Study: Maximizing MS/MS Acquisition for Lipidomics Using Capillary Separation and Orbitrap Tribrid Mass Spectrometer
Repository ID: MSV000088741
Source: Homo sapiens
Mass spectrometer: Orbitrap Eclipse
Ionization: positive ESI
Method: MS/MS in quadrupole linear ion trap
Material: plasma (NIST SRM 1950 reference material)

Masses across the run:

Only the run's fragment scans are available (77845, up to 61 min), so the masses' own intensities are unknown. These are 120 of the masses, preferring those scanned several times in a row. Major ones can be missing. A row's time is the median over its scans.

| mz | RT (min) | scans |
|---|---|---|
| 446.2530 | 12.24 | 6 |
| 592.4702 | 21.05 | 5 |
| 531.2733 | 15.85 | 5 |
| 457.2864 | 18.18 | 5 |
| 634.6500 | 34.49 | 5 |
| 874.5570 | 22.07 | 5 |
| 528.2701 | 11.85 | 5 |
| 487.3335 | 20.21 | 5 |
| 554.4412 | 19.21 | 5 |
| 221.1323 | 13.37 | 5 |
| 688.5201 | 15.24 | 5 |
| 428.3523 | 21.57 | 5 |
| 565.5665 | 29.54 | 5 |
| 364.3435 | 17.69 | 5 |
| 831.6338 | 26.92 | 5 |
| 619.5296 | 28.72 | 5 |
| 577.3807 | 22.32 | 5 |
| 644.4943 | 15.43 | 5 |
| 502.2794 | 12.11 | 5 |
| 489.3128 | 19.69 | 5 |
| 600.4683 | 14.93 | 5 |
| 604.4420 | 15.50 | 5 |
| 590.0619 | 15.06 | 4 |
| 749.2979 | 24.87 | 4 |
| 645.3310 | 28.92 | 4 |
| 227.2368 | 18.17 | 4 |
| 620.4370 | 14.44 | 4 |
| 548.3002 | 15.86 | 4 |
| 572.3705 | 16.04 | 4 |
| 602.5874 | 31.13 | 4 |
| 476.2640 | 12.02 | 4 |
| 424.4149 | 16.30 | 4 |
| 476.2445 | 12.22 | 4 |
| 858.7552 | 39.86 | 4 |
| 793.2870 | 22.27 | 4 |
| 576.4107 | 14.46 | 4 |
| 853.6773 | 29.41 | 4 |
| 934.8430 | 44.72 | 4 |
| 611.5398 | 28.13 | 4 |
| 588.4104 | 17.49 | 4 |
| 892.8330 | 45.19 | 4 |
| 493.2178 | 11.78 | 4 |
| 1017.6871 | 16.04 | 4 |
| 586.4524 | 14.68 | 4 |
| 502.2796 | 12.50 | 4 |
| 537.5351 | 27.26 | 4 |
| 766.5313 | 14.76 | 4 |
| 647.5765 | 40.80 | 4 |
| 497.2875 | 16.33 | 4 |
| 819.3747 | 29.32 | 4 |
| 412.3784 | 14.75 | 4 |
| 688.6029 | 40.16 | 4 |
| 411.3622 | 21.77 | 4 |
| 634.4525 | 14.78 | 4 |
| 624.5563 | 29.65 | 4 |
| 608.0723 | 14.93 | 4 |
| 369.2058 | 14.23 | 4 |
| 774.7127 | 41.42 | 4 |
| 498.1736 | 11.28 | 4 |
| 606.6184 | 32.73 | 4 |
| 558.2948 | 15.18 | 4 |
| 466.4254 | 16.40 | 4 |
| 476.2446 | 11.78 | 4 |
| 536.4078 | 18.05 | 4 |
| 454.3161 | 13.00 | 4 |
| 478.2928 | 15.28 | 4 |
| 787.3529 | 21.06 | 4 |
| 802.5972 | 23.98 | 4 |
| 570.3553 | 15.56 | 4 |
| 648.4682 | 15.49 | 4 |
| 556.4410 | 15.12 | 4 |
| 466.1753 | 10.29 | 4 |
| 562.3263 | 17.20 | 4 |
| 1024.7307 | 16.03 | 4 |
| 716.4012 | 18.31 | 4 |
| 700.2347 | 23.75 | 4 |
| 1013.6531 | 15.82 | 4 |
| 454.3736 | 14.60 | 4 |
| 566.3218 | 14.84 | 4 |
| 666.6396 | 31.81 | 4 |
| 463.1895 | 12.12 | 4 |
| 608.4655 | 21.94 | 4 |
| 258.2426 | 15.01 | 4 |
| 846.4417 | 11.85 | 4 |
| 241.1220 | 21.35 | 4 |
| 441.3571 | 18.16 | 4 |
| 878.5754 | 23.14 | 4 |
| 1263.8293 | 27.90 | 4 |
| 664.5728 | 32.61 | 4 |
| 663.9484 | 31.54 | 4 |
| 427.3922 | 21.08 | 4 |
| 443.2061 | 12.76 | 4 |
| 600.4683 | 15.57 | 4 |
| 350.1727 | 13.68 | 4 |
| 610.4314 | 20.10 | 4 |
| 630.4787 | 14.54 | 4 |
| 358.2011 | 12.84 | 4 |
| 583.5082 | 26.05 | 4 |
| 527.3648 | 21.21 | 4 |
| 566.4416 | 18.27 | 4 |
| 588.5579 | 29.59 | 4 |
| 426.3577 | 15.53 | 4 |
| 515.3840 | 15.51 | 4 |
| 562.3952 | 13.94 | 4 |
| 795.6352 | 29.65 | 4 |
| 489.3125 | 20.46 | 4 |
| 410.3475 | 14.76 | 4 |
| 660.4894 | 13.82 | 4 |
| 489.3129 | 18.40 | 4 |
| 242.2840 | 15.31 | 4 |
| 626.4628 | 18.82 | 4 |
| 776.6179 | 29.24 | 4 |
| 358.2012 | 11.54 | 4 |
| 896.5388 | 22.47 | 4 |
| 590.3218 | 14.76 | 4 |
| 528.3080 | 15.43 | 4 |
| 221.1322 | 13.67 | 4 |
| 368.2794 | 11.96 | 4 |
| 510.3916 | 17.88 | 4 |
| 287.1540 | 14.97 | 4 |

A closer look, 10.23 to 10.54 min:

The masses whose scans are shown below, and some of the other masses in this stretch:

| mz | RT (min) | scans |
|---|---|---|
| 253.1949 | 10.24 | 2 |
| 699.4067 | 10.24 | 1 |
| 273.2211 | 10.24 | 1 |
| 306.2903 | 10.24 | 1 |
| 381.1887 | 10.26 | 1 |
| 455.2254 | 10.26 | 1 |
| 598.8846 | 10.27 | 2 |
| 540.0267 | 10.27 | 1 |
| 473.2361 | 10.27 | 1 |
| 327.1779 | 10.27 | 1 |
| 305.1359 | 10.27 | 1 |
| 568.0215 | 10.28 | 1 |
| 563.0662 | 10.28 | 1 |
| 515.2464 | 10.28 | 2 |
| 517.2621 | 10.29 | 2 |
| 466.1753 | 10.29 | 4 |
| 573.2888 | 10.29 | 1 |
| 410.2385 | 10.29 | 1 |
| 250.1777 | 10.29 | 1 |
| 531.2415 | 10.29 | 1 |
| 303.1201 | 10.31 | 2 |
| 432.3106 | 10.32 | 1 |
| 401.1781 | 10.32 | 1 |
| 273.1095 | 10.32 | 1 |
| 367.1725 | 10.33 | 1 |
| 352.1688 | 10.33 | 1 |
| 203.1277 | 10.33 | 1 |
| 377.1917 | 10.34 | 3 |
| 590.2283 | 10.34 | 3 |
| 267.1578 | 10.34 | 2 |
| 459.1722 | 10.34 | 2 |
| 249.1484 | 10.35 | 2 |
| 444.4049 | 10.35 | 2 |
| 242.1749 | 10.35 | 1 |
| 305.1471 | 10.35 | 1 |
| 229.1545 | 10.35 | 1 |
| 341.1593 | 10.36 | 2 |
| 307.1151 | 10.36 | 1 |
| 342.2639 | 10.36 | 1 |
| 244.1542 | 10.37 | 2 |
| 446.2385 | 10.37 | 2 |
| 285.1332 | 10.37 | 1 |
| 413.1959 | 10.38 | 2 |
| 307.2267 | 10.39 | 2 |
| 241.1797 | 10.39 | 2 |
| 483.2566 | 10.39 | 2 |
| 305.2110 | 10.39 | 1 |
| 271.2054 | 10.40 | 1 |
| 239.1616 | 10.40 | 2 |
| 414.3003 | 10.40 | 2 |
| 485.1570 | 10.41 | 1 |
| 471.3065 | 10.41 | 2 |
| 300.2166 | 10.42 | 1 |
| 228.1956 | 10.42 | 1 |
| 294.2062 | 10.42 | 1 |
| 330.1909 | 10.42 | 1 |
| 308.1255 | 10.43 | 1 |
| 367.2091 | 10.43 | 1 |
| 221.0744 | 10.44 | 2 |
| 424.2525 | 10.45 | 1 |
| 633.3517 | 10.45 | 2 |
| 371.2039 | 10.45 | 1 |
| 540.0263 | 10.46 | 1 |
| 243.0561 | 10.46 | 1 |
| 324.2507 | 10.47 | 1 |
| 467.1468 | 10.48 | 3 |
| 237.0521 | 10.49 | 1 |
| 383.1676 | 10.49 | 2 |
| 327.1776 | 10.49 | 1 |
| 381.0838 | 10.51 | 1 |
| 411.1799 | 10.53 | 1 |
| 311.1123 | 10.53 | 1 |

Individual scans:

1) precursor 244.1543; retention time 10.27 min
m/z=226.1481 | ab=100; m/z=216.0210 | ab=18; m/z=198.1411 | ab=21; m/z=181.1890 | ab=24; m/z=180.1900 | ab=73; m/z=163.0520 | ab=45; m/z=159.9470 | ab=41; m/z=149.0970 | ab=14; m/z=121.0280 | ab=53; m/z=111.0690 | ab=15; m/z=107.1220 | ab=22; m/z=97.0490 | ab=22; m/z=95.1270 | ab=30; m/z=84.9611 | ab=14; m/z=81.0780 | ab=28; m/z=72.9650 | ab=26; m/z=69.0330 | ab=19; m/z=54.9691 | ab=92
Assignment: Tentative composition C12H22NO4+. Much of the strong signal is not assigned to this ion.

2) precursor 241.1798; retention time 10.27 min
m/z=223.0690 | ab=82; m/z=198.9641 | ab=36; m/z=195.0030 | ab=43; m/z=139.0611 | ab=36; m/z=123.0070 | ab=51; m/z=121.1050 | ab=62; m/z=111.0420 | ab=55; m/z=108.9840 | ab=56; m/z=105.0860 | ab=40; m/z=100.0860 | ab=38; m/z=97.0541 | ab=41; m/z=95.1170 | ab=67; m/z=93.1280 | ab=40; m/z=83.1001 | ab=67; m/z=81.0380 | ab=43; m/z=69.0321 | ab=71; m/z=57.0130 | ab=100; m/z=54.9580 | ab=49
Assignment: No formula scored well. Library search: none.

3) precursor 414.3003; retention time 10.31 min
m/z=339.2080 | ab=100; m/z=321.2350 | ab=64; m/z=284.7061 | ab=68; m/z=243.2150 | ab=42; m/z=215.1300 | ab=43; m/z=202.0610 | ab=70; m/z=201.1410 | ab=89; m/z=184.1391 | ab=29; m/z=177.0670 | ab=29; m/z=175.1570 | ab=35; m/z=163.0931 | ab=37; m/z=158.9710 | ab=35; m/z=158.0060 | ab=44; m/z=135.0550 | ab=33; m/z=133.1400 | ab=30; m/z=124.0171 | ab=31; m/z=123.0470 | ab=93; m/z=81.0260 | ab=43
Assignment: Tentative composition C26H40NO3+. Much of the strong signal is not assigned to this ion.

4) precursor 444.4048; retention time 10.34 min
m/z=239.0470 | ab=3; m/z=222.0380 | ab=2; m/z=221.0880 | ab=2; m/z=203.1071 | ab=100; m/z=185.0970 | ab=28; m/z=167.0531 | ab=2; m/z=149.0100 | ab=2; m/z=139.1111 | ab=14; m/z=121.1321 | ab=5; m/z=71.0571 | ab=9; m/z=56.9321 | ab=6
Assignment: The ion is C26H54NO4+. This scan alone may not settle the call.

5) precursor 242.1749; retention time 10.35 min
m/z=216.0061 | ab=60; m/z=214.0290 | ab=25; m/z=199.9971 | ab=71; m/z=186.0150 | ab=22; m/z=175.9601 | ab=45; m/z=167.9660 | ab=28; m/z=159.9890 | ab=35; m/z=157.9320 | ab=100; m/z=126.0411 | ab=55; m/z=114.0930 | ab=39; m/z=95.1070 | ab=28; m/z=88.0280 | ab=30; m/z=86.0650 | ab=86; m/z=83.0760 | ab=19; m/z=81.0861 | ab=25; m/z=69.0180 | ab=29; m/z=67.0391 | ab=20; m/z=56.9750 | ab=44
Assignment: Tentative composition C13H24NO3+. Much of the strong signal is not assigned to this ion.

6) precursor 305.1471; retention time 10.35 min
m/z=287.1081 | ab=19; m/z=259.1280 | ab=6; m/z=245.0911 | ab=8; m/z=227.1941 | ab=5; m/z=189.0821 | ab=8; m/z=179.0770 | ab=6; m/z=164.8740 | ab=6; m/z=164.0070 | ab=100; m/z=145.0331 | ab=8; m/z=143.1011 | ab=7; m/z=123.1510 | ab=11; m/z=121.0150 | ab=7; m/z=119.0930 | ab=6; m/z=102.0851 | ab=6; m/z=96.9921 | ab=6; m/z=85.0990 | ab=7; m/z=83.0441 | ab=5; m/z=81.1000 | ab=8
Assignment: The ion is C14H22N2NaO4+. This scan alone may not settle the call. (p = 0.96).
Assigned peaks:
m/z 164.0070 C6H5NaO4+•
m/z 96.9921 C4HO3+

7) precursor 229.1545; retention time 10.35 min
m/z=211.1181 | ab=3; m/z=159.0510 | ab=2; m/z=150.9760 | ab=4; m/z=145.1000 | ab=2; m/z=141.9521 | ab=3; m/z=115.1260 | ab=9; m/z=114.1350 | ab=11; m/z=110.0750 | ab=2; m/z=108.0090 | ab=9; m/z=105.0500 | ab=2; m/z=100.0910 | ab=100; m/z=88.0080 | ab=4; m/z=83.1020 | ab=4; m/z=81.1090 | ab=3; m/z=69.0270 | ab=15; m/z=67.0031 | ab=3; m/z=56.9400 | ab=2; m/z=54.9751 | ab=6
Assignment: Tentative composition C11H21N2O3+. This scan alone may not settle the call. Much of the strong signal is not assigned to this ion.

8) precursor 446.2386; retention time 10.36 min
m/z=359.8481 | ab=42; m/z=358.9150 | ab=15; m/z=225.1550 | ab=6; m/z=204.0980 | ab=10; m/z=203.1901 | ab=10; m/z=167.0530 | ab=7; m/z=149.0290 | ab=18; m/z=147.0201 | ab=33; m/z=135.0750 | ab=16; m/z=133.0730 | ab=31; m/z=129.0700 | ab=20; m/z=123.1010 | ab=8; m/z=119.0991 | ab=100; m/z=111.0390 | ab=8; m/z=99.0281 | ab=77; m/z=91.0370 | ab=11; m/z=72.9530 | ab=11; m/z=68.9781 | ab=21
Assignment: Tentative composition C21H36NO9+. This scan alone may not settle the call. Much of the strong signal is not assigned to this ion.

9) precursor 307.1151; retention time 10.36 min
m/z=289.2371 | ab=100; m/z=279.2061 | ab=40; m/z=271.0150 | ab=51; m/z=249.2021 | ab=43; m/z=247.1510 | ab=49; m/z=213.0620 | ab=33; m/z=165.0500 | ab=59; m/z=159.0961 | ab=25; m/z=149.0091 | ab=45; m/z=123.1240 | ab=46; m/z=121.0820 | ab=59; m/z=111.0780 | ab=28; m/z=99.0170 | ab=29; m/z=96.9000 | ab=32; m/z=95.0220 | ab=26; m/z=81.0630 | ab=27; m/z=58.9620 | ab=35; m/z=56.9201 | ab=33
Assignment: Tentative composition C14H20NaO6+. This ion alone may not settle the call.

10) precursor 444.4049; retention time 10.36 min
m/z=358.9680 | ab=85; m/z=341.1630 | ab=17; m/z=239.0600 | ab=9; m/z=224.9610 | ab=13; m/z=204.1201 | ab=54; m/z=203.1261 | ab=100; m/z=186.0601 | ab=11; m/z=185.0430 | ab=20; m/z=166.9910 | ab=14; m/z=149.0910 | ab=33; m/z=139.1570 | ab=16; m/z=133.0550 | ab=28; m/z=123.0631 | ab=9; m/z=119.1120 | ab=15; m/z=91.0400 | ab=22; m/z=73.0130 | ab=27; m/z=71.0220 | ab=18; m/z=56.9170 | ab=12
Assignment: Tentative composition C26H54NO4+. Much of the strong signal is not assigned to this ion.

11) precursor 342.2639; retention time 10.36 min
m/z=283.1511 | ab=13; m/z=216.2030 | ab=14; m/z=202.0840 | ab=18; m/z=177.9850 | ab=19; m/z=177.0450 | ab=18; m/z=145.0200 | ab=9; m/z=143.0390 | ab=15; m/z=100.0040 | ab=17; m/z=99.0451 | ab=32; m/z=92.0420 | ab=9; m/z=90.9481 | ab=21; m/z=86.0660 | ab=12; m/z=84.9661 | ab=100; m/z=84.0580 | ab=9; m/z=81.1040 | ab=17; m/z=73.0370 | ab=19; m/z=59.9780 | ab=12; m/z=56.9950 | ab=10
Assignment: Tentative composition C19H36NO4+. Much of the strong signal is not assigned to this ion.

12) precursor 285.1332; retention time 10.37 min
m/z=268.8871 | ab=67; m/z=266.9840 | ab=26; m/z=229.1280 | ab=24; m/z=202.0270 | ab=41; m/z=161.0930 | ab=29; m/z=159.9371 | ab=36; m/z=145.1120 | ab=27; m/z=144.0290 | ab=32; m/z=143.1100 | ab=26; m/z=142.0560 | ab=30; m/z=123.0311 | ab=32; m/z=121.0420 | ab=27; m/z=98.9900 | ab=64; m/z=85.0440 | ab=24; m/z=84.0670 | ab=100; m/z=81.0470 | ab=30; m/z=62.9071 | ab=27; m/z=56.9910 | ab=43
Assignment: Tentative composition C14H21O6+. This ion alone may not settle the call. Much of the strong signal is not assigned to this ion.

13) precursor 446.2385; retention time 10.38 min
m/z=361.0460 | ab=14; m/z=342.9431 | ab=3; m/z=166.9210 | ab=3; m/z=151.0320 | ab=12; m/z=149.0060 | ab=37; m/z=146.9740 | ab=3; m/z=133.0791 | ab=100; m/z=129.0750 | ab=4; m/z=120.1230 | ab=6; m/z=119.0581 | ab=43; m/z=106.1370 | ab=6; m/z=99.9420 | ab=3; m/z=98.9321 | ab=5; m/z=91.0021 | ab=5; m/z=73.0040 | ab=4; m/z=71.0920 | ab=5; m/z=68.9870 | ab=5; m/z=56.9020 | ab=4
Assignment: Tentative composition C21H36NO9+. This scan alone may not settle the call. Much of the strong signal is not assigned to this ion.

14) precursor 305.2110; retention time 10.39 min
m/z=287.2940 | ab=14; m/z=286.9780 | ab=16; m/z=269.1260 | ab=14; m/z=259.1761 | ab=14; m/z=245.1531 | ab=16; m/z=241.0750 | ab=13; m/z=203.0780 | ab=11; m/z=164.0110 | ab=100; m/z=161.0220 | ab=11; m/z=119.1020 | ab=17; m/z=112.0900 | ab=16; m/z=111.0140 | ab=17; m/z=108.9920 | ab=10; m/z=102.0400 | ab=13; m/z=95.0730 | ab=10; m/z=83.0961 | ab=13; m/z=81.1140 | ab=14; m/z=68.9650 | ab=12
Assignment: Tentative composition C19H29O3+.

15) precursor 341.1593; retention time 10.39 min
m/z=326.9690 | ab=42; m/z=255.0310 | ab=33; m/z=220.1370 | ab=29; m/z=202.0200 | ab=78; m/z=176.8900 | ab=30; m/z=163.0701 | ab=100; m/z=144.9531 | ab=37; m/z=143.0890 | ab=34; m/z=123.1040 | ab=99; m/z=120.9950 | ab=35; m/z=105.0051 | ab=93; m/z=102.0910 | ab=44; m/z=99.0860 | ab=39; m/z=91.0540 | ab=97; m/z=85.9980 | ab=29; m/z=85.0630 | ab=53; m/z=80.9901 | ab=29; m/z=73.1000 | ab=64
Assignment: No formula scored well. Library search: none.

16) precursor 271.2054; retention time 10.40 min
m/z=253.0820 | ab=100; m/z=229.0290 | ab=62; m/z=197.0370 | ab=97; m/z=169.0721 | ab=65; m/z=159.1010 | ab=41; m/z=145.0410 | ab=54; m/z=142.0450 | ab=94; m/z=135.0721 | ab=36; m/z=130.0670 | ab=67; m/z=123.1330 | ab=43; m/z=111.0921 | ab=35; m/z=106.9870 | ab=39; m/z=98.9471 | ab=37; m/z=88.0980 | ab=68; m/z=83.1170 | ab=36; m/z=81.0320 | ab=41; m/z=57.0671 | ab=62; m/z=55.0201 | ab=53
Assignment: Tentative composition C19H27O+. This ion alone may not settle the call. Much of the strong signal is not assigned to this ion.

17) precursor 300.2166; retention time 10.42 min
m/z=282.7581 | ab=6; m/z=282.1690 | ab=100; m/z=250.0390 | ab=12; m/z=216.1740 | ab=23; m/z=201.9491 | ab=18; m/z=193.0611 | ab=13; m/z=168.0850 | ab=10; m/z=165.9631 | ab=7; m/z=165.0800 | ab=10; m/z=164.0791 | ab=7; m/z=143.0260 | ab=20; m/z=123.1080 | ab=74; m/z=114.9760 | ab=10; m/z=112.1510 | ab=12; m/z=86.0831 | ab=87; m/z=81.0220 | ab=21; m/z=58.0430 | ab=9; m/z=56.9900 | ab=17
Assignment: Tentative composition C16H30NO4+. This scan alone may not settle the call. Much of the strong signal is not assigned to this ion.

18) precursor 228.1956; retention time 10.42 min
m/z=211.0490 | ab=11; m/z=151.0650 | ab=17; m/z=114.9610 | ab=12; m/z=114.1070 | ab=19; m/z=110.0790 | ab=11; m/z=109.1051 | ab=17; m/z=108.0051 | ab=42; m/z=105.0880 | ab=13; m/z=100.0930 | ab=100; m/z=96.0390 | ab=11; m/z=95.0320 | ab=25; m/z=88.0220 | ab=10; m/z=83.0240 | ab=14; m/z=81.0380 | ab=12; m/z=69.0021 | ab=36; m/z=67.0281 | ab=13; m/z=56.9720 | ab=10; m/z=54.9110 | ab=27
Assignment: Tentative composition C13H26NO2+. Much of the strong signal is not assigned to this ion.

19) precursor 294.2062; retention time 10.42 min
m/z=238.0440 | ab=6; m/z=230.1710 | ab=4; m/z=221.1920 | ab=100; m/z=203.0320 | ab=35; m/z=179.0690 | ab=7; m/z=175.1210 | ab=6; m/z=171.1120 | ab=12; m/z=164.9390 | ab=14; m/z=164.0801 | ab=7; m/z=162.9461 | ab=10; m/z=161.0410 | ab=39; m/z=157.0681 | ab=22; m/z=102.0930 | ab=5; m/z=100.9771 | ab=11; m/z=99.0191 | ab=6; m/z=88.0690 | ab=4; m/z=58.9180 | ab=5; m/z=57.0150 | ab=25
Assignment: Tentative composition C17H28NO3+. Much of the strong signal is not assigned to this ion.

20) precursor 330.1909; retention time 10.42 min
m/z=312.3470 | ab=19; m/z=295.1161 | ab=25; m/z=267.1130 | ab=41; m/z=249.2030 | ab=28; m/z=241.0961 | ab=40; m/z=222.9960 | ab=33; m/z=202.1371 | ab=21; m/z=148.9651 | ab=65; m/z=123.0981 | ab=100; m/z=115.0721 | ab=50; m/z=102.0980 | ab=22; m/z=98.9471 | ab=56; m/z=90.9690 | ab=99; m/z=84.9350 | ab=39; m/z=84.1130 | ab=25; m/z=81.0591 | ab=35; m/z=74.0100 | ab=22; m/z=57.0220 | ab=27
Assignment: No formula scored well. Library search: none.

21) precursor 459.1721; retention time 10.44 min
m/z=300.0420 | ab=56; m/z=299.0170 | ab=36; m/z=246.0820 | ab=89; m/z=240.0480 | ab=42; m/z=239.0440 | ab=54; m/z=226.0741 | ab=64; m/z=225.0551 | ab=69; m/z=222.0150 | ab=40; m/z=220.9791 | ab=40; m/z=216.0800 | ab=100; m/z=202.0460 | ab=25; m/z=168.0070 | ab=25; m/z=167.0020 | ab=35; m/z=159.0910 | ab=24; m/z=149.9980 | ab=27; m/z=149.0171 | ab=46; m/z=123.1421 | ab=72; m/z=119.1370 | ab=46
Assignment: No formula scored well. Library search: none.

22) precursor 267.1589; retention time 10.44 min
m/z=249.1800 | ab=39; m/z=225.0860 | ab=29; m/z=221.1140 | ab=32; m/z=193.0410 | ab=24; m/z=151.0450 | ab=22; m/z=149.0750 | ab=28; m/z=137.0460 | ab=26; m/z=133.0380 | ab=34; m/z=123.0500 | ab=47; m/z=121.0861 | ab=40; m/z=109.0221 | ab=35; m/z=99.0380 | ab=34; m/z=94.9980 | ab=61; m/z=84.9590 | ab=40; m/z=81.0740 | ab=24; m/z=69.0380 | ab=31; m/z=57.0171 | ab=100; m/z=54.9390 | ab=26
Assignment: Tentative composition C15H23O4+. Much of the strong signal is not assigned to this ion.

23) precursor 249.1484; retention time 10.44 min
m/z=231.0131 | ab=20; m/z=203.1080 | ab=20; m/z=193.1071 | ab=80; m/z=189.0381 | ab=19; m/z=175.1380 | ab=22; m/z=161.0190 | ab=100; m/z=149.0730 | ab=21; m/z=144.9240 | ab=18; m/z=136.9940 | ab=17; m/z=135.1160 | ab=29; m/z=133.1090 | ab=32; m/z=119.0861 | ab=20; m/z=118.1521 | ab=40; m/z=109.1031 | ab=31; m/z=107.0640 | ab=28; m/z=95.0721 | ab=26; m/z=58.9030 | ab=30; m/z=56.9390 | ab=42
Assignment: Tentative composition C15H21O3+. Much of the strong signal is not assigned to this ion.

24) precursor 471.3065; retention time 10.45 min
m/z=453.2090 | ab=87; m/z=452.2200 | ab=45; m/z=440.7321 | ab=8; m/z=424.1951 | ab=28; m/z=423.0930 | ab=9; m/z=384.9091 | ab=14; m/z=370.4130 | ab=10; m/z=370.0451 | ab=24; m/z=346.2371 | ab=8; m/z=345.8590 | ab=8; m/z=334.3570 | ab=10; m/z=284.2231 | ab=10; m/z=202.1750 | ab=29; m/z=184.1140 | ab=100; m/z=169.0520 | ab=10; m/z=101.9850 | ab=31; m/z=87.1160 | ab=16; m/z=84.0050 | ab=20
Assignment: No formula scored well. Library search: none.

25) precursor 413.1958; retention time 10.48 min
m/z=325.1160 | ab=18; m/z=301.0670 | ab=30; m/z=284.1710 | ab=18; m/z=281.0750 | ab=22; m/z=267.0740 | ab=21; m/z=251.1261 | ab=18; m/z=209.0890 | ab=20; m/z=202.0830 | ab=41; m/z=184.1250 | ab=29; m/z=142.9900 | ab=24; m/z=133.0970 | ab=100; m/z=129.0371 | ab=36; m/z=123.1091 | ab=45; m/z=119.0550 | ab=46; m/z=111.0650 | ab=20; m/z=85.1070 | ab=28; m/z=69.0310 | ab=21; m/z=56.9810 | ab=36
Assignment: No formula scored well. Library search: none.

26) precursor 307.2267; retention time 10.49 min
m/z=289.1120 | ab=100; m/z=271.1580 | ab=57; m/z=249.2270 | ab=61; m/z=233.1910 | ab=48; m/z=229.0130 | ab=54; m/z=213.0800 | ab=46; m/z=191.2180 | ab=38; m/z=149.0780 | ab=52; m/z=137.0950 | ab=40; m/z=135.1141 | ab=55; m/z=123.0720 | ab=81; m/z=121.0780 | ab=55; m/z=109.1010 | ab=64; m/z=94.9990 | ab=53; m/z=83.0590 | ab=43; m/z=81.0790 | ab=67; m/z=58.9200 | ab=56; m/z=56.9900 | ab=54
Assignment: Tentative composition C19H31O3+.

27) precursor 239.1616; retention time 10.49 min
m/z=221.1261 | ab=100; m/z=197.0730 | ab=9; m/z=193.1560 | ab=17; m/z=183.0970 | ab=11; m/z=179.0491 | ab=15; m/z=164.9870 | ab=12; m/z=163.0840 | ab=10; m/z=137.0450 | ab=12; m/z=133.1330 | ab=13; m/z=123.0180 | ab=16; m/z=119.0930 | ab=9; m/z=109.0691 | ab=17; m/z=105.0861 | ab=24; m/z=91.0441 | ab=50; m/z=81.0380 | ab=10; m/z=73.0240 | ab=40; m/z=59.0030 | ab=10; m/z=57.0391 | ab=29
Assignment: Precursor loses CH2O2 to 193.1560. No formula scored well. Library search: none.

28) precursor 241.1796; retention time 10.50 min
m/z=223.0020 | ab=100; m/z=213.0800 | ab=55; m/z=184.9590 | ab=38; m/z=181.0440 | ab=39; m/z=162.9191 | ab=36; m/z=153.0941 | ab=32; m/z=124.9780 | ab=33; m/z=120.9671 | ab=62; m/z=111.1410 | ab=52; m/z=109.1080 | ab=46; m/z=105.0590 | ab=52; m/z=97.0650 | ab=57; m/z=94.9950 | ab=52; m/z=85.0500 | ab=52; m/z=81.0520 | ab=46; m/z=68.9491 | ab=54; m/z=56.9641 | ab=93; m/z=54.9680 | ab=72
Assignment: No formula scored well. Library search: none.

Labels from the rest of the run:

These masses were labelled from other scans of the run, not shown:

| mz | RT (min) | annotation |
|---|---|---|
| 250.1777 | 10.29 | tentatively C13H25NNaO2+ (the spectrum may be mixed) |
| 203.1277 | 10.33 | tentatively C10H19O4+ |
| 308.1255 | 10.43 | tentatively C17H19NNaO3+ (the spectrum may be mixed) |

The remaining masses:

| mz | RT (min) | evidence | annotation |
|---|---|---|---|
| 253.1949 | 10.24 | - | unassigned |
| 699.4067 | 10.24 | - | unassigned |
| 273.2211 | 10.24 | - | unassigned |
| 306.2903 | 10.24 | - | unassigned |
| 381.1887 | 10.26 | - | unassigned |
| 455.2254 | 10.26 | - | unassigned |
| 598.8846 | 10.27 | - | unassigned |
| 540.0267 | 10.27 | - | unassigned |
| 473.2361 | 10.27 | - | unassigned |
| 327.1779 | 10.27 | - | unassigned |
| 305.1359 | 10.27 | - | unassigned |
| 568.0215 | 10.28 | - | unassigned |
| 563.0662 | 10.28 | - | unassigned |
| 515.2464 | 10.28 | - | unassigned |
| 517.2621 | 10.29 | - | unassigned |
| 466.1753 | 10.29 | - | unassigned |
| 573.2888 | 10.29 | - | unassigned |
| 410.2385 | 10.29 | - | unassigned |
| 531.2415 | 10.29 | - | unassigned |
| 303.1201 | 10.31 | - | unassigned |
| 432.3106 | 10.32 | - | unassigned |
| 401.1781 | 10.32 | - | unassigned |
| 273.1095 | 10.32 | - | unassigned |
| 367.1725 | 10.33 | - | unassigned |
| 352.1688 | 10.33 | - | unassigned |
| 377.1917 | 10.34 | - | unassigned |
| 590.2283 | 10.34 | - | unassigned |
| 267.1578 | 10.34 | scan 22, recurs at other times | tentatively C15H23O4+ (the spectrum may be mixed) (perhaps background, or a peak's tail) |
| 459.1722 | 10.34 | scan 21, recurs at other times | unassigned (perhaps background, or a peak's tail) |
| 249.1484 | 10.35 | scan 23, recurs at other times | tentatively C15H21O3+ (the spectrum may be mixed) (perhaps background, or a peak's tail) |
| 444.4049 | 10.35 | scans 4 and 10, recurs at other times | probably C26H54NO4+ (perhaps background, or a peak's tail) |
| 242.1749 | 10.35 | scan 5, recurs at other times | tentatively C13H24NO3+ (the spectrum may be mixed) (perhaps background, or a peak's tail) |
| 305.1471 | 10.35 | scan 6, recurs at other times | probably C14H22N2NaO4+ (perhaps background, or a peak's tail) |
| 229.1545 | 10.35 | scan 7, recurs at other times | tentatively C11H21N2O3+ (the spectrum may be mixed) (perhaps background, or a peak's tail) |
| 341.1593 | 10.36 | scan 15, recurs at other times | unassigned (perhaps background, or a peak's tail) |
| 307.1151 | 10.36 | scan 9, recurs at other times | tentatively C14H20NaO6+ (perhaps background, or a peak's tail) |
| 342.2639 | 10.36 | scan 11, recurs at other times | tentatively C19H36NO4+ (the spectrum may be mixed) (perhaps background, or a peak's tail) |
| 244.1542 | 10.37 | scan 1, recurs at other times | tentatively C12H22NO4+ (the spectrum may be mixed) (perhaps background, or a peak's tail) |
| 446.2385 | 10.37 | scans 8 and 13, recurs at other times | tentatively C21H36NO9+ (the spectrum may be mixed) (perhaps background, or a peak's tail) |
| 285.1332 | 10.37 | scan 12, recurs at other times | tentatively C14H21O6+ (the spectrum may be mixed) (perhaps background, or a peak's tail) |
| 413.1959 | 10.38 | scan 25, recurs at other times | unassigned (perhaps background, or a peak's tail) |
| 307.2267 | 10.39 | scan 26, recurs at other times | tentatively C19H31O3+ (perhaps background, or a peak's tail) |
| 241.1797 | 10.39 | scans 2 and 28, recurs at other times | unassigned (perhaps background, or a peak's tail) |
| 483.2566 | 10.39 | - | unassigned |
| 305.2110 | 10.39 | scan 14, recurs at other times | tentatively C19H29O3+ (perhaps background, or a peak's tail) |
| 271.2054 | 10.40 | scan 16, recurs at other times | tentatively C19H27O+ (the spectrum may be mixed) (perhaps background, or a peak's tail) |
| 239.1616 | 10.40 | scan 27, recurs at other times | unassigned (perhaps background, or a peak's tail) |
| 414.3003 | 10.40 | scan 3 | tentatively C26H40NO3+ (the spectrum may be mixed) |
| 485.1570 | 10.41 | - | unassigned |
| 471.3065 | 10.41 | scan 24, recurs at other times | unassigned (perhaps background, or a peak's tail) |
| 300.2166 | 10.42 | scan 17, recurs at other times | tentatively C16H30NO4+ (the spectrum may be mixed) (perhaps background, or a peak's tail) |
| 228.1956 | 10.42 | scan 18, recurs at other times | tentatively C13H26NO2+ (the spectrum may be mixed) (perhaps background, or a peak's tail) |
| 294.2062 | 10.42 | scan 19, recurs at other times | tentatively C17H28NO3+ (the spectrum may be mixed) (perhaps background, or a peak's tail) |
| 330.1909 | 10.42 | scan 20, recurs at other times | unassigned (perhaps background, or a peak's tail) |
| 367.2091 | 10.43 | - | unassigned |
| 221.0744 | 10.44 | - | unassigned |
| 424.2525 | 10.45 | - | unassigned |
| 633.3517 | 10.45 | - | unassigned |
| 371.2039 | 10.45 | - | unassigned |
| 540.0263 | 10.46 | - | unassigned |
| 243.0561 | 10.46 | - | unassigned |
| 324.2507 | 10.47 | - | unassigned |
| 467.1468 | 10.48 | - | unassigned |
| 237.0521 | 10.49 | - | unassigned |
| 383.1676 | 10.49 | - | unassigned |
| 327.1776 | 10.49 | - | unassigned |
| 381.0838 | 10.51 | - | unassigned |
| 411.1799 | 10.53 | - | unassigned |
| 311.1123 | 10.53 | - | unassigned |